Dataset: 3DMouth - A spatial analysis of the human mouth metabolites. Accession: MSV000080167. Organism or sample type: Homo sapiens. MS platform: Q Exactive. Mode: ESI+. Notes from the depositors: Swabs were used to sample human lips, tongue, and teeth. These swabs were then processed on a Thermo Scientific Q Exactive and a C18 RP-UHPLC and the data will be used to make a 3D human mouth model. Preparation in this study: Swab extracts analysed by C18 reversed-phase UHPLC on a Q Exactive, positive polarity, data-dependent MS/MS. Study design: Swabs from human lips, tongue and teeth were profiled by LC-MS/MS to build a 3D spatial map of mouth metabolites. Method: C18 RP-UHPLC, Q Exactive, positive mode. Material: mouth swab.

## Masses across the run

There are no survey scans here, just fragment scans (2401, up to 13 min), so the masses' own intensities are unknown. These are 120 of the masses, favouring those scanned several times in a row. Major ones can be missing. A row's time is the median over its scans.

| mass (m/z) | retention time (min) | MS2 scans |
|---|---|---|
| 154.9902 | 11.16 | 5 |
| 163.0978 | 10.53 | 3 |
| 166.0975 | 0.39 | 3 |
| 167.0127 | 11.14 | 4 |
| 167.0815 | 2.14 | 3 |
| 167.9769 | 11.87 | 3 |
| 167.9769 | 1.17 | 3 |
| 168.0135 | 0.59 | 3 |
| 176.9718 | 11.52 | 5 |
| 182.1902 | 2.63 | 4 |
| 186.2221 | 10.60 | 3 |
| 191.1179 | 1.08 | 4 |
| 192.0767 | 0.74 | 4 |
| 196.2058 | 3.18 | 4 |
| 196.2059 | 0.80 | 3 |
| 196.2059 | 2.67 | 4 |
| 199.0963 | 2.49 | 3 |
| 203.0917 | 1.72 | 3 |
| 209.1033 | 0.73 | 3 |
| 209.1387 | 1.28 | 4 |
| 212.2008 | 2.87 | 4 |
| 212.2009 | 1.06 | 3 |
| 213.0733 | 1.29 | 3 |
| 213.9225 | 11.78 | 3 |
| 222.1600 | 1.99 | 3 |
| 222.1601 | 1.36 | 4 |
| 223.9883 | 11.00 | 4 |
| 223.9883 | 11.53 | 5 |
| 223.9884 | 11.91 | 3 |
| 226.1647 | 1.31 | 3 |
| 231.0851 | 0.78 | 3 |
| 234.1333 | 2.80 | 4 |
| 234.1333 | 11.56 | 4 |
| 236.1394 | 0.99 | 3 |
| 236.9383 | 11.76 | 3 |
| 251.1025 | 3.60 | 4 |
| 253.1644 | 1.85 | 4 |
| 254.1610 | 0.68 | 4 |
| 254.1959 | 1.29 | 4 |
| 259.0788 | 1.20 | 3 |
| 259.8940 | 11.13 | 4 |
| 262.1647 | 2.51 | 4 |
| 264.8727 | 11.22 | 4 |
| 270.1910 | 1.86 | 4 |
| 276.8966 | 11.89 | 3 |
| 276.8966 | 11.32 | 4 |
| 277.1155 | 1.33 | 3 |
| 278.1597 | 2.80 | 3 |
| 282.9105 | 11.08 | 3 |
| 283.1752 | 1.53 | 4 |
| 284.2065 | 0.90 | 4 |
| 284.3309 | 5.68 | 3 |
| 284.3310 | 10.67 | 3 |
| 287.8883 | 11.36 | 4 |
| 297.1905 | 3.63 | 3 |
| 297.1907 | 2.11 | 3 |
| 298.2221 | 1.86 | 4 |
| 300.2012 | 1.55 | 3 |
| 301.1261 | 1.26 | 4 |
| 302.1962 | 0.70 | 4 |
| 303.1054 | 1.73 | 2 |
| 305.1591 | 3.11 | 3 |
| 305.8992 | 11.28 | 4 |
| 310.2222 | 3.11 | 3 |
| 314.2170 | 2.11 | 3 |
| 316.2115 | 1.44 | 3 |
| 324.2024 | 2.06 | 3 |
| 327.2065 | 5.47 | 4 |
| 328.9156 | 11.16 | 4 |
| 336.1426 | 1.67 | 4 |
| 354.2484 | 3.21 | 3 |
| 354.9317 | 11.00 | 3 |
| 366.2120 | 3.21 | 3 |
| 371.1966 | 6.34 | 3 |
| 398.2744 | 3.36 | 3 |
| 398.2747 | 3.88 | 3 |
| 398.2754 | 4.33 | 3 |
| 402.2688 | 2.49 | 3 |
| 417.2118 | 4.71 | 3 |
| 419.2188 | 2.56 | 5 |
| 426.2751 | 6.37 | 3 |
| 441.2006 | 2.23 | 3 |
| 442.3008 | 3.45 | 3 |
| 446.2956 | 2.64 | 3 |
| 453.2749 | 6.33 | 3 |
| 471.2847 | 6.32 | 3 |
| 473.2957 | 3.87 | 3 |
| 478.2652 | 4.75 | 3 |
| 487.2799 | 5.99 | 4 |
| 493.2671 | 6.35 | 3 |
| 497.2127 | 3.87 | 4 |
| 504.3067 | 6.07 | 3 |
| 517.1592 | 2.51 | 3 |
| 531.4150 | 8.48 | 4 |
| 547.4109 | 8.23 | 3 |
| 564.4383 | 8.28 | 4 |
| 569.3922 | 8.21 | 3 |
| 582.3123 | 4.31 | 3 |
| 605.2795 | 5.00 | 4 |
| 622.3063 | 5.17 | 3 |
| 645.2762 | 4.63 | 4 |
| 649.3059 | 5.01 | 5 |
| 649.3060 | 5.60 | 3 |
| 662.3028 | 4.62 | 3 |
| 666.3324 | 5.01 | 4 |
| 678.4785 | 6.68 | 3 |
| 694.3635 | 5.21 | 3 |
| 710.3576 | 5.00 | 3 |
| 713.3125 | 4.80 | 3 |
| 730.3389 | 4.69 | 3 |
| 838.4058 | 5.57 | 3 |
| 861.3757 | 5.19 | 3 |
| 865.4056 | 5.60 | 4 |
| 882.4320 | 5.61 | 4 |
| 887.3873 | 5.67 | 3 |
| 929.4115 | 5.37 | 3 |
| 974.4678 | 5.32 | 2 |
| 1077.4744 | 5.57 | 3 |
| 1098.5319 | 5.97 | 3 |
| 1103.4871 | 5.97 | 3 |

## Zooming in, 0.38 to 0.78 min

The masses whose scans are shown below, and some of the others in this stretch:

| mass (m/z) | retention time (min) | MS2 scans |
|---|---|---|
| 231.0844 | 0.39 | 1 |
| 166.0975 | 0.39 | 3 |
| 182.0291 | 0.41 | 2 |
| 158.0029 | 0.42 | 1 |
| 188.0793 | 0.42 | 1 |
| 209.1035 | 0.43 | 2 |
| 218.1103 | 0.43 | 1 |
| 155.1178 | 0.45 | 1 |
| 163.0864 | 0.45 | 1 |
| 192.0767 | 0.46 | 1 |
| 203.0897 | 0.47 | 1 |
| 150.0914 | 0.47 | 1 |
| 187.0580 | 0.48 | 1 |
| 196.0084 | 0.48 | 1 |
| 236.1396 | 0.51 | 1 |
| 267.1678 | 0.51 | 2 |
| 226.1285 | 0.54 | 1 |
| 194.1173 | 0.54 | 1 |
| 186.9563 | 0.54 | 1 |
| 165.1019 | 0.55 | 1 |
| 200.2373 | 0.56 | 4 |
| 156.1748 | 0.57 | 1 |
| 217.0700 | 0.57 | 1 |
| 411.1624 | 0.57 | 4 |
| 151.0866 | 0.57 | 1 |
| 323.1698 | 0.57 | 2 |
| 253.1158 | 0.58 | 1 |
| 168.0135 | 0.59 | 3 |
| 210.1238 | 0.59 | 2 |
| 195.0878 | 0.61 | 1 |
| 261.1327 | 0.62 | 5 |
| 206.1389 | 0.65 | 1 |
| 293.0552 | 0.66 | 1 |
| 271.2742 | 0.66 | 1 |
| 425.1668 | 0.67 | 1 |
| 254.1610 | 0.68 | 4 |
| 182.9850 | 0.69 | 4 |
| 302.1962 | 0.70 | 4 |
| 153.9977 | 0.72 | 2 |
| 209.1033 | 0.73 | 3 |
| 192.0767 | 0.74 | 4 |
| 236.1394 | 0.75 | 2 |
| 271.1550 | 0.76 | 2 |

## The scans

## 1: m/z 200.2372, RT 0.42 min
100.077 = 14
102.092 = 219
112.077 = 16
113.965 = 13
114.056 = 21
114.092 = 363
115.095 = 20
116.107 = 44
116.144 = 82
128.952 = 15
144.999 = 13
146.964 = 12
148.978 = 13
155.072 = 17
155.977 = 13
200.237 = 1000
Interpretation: Best ion formula, uncertain: C13H30N+. This scan alone may not settle the call.

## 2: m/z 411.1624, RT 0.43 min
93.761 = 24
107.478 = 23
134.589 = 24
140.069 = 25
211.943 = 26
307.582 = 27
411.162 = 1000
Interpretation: Composition C18H28NaO9+; not identified further. This ion alone may not settle the call.

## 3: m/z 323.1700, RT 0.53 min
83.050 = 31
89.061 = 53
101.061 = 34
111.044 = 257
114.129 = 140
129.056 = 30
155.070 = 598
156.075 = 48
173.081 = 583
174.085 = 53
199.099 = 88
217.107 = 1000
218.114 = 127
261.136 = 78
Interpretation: Composition C14H27O8+; not identified further.
Annotated peaks: m/z 261.136 C12H21O6+ (C2H6O2 lost); m/z 217.107 C10H17O5+; m/z 173.081 C8H13O4+; m/z 111.044 C6H7O2+; m/z 89.061 C4H9O2+

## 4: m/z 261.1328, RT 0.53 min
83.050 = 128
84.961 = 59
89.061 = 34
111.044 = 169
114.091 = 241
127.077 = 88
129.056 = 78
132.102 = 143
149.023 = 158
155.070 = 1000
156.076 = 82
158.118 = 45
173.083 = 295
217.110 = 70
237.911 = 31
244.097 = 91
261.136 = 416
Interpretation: Likely magnesium adduct ion: MgC12H19N3O2+.

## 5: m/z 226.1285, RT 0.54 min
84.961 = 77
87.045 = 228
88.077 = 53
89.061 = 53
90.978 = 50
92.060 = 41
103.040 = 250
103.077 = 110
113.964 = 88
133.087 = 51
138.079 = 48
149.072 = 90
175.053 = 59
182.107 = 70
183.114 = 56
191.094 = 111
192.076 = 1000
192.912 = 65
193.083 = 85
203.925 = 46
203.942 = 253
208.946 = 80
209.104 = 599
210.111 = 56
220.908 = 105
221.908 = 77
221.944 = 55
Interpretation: Best ion formula, uncertain: C9H16N5O2+.

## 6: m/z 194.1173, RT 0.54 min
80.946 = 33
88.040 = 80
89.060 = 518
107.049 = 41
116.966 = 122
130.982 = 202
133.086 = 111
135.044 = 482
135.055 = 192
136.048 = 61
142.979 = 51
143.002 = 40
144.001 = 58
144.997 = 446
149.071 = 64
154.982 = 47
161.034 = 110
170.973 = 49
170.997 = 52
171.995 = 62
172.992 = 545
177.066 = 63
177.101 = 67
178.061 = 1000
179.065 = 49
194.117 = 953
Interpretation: Best ion formula, uncertain: C11H16NO2+. Much of the strong signal is not assigned to this ion.

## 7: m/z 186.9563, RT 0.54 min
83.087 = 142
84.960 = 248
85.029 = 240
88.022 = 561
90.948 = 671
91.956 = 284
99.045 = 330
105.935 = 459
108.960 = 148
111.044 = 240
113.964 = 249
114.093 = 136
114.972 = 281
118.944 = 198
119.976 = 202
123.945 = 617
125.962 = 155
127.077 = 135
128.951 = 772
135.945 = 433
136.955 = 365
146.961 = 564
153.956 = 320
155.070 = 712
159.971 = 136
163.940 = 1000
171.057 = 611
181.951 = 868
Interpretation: Reads as inorganic or metal-containing ion. This scan alone may not settle the call.

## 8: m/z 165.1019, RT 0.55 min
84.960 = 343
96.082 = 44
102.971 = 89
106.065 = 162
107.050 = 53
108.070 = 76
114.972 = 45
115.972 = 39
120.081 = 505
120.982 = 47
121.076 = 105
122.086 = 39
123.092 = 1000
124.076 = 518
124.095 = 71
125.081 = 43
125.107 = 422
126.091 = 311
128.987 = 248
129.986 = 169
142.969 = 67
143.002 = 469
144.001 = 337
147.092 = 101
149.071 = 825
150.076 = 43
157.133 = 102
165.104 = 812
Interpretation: Composition C9H13N2O+; not identified further.
Annotated peaks: m/z 165.104 C9H13N2O+ (precursor); m/z 149.071 C8H9N2O+ (CH4 lost); m/z 147.092 C9H11N2+ (H2O lost); m/z 126.091 C7H12NO+ (C2HN lost); m/z 124.076 C7H10NO+ (C2H3N lost); m/z 123.092 C7H11N2+ (C2H2O lost); m/z 121.076 C7H9N2+ (C2H4O lost); m/z 120.081 C8H10N+ (CH3NO lost); m/z 107.050 C7H7O+ (C2H6N2 lost); m/z 106.065 C7H8N+ (C2H5NO lost); m/z 96.082 C6H10N+ (C3H3NO lost)

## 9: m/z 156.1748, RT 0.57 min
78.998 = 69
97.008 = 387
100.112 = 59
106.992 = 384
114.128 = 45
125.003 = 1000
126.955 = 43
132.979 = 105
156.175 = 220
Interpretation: Composition C10H22N+; not identified further. Much of the strong signal is not assigned to this ion.

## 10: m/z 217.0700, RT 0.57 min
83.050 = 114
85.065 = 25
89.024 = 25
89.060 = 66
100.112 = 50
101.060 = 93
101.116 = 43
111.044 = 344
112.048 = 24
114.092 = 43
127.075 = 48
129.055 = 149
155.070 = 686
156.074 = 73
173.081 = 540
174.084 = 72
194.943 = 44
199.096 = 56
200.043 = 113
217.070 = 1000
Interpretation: Composition C8H10N4NaO2+; not identified further. This ion alone may not settle the call.
Annotated peaks: m/z 217.070 C8H10N4NaO2+ (precursor); m/z 200.043 C8H7N3NaO2+ (NH3 lost); m/z 173.081 C7H10N4Na+ (CO2 lost); m/z 111.044 C6H7O2+; m/z 101.060 C5H9O2+; m/z 83.050 C5H7O+

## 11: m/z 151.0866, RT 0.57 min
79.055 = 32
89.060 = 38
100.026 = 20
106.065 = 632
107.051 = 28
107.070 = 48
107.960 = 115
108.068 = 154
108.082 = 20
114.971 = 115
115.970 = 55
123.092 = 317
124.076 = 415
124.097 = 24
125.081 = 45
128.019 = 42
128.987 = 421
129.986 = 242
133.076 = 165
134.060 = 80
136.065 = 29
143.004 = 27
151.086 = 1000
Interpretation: Ion C8H11N2O+, likely [M+H]+ of C8H10N2O; structure open.
Annotated peaks: m/z 151.086 C8H11N2O+ (precursor); m/z 134.060 C8H8NO+ (NH3 lost); m/z 124.076 C7H10NO+ (HCN lost); m/z 123.092 C7H11N2+ (CO lost); m/z 107.051 C7H7O+ (CH4N2 lost); m/z 106.065 C7H8N+ (CH3NO lost); m/z 79.055 C6H7+ (C2H4N2O lost)

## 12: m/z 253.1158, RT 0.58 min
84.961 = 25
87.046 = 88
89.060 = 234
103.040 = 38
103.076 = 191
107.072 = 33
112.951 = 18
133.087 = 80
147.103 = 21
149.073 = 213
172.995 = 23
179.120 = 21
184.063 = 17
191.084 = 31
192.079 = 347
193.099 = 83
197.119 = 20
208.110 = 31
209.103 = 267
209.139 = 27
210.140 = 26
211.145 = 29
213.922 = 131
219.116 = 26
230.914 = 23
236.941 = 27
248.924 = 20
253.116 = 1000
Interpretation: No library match. Candidate ion formulas, none certain: C12H17N2O4+ 0.12. By mass alone: 89.060 C4H9O2+, 87.046 C4H7O2+. Possible markers: 89.060 (polyethylene glycol unit).

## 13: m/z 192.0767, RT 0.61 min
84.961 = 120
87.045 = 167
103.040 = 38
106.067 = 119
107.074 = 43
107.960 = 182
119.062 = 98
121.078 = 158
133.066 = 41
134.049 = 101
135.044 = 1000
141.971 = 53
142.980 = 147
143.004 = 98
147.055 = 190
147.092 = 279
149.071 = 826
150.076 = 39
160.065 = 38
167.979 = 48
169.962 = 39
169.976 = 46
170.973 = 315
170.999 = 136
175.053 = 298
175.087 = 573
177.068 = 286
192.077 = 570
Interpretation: Composition C9H10N3O2+; not identified further. Possibly formed in the source.
Annotated peaks: m/z 192.077 C9H10N3O2+ (precursor); m/z 175.053 C9H7N2O2+ (NH3 lost); m/z 149.071 C8H9N2O+ (HNCO lost); m/z 147.055 C8H7N2O+ (CH3NO lost); m/z 135.044 C8H7O2+ (CH3N3 lost); m/z 121.078 C7H9N2+ (C2HNO2 lost); m/z 119.062 C7H7N2+ (C2H3NO2 lost); m/z 106.067 C7H8N+ (C2H2N2O2 lost); m/z 87.045 C4H7O2+

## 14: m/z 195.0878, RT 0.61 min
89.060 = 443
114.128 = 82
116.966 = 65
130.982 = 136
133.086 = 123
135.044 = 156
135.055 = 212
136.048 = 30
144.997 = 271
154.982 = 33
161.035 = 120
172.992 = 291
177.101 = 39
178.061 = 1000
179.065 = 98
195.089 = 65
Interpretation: Composition C8H11N4O2+; not identified further.
Annotated peaks: m/z 195.089 C8H11N4O2+ (precursor); m/z 178.061 C8H8N3O2+ (NH3 lost); m/z 135.055 C7H7N2O+ (CH4N2O lost)
Ranked candidates for C8H10N4O2 [M+H]+: [3-(carbamoylamino)phenyl]urea, NC(=O)Nc1cccc(NC(N)=O)c1 0.38; 3-(2-carbamoylhydrazinyl)benzamide, NC(=O)NNc1cccc(C(N)=O)c1 0.04; none of these 0.58

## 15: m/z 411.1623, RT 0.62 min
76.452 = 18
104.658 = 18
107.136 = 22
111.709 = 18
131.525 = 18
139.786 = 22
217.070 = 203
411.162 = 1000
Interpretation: Tentatively 1,4,7,14,17-pentaoxacyclotricosane-8,13,18,23-tetrone, O=C1CCCCC(=O)OCCOC(=O)CCCCC(=O)OCCOCCO1 (C18H28O9, [M+Na]+). This ion alone may not settle the call.

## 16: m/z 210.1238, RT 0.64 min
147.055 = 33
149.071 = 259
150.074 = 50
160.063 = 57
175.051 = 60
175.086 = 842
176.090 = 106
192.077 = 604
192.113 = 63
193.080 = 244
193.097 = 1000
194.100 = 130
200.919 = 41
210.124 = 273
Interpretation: Ion C10H16N3O2+, likely [M+H]+ of C10H15N3O2; structure open.
Annotated peaks: m/z 210.124 C10H16N3O2+ (precursor); m/z 193.097 C10H13N2O2+ (NH3 lost); m/z 192.113 C10H14N3O+ (H2O lost); m/z 175.086 C10H11N2O+ (H2O + NH3 lost); m/z 149.071 C8H9N2O+ (C2H7NO lost)

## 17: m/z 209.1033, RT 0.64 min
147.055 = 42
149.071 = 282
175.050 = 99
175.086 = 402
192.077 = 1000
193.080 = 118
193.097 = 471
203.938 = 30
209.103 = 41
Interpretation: Ion C9H13N4O2+, likely [M+H]+ of C9H12N4O2; structure open.
Annotated peaks: m/z 209.103 C9H13N4O2+ (precursor); m/z 192.077 C9H10N3O2+ (NH3 lost); m/z 149.071 C8H9N2O+ (CH4N2O lost); m/z 147.055 C8H7N2O+ (CH6N2O lost)
Ranked candidates for C9H12N4O2 [M+H]+: [3-(carbamoylamino)-4-methylphenyl]urea, Cc1ccc(NC(N)=O)cc1NC(N)=O 0.41; [3-(carbamoylamino)-2-methylphenyl]urea, Cc1c(NC(N)=O)cccc1NC(N)=O 0.03; none of these 0.56

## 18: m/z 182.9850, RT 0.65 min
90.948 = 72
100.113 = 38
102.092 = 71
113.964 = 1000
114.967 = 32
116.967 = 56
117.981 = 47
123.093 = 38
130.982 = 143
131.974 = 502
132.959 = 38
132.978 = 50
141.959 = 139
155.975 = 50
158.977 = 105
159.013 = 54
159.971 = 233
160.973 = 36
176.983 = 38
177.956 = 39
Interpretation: Reads as inorganic or metal-containing ion.

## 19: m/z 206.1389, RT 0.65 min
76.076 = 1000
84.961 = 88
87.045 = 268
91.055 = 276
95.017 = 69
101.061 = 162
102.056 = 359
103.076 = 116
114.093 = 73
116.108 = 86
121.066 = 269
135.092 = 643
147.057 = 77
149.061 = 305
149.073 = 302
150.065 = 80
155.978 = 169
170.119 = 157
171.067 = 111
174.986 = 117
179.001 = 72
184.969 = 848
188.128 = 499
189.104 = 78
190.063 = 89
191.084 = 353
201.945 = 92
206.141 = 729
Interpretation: Tentatively Dexpanthenol, CC(C)(CO)C(O)C(=O)NCCCO (C9H19NO4, [M+H]+).
Annotated peaks: m/z 206.141 C9H20NO4+ (precursor); m/z 188.128 C9H18NO3+ (H2O lost); m/z 170.119 C9H16NO2+ (2 H2O lost); m/z 121.066 C8H9O+; m/z 116.108 C6H14NO+ (C3H6O3 lost); m/z 114.093 C6H12NO+ (C3H8O3 lost); m/z 103.076 C5H11O2+; m/z 102.056 C4H8NO2+; m/z 101.061 C5H9O2+; m/z 91.055 C7H7+; m/z 87.045 C4H7O2+; m/z 76.076 C3H10NO+
Ranked candidates for C9H19NO4 [M+H]+: Dexpanthenol, CC(C)(CO)C(O)C(=O)NCCCO 0.56; none of these 0.44

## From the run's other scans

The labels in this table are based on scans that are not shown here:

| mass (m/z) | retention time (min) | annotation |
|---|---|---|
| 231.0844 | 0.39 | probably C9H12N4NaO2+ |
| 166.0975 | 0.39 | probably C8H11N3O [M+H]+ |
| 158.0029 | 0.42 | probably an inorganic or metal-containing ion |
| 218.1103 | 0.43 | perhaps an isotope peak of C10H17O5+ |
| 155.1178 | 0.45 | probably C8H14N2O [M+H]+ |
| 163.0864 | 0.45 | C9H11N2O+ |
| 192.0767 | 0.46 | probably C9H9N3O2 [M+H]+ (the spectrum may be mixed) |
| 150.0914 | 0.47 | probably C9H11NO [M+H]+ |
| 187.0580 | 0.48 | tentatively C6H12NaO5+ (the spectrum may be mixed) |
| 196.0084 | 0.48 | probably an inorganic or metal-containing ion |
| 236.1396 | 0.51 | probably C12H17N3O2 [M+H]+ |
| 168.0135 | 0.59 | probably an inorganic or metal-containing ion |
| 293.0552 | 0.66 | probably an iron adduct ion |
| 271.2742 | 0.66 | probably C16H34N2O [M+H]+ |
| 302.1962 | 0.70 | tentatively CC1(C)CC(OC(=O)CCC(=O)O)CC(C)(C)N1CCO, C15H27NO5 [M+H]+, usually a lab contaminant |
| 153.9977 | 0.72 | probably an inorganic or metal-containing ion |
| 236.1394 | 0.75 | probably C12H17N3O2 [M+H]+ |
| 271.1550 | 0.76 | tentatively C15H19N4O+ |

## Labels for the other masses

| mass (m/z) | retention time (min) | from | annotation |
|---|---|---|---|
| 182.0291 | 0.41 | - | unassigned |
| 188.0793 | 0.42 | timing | probably [M+Na]+ of the molecule that gives 166.0975 (C8H11N3O) |
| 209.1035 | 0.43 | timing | probably [M+NH4]+ of the molecule that gives 192.0767 (C9H9N3O2) |
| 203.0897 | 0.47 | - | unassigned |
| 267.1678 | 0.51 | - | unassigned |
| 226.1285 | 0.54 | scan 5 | tentatively C9H16N5O2+ |
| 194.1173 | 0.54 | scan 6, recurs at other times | tentatively C11H16NO2+ (the spectrum may be mixed) (perhaps background, or a peak's tail) |
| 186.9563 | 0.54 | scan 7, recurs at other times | probably an inorganic or metal-containing ion (perhaps background, or a peak's tail) |
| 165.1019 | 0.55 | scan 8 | C9H13N2O+ |
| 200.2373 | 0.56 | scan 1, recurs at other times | tentatively C13H30N+ (perhaps background, or a peak's tail) |
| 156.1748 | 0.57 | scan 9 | probably C10H22N+ (the spectrum may be mixed) |
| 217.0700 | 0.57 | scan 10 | probably C8H10N4NaO2+ |
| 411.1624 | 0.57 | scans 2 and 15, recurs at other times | tentatively 1,4,7,14,17-pentaoxacyclotricosane-8,13,18,23-tetrone, C18H28O9 [M+Na]+, usually a lab contaminant (perhaps background, or a peak's tail) |
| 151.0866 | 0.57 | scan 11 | probably C8H10N2O [M+H]+ |
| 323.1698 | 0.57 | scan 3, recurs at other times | C14H27O8+ (perhaps background, or a peak's tail) |
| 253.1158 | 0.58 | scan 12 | unassigned |
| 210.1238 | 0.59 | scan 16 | probably C10H15N3O2 [M+H]+ |
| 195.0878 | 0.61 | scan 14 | C8H11N4O2+ |
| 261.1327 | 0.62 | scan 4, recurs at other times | probably a magnesium adduct ion (perhaps background, or a peak's tail) |
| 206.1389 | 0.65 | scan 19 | tentatively Dexpanthenol, C9H19NO4 [M+H]+ |
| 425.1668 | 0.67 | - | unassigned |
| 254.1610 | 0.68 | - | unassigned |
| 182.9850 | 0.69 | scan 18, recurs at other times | probably an inorganic or metal-containing ion (perhaps background, or a peak's tail) |
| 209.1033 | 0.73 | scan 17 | probably C9H12N4O2 [M+H]+ |
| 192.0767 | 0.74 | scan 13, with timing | probably [M+H-NH3]+ of the molecule that gives 209.1033 (C9H12N4O2) |

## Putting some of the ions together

- At 0.39 min, 2 masses probably come from one molecule, C8H11N3O: 166.0975 [M+H]+ and 188.0793 [M+Na]+.
- At 0.46 min, 2 masses probably come from one molecule, C9H9N3O2: 192.0767 [M+H]+ and 209.1035 [M+NH4]+.
- At 0.73 min, 2 masses probably come from one molecule, C9H12N4O2: 209.1033 [M+H]+ and 192.0767 [M+H-NH3]+.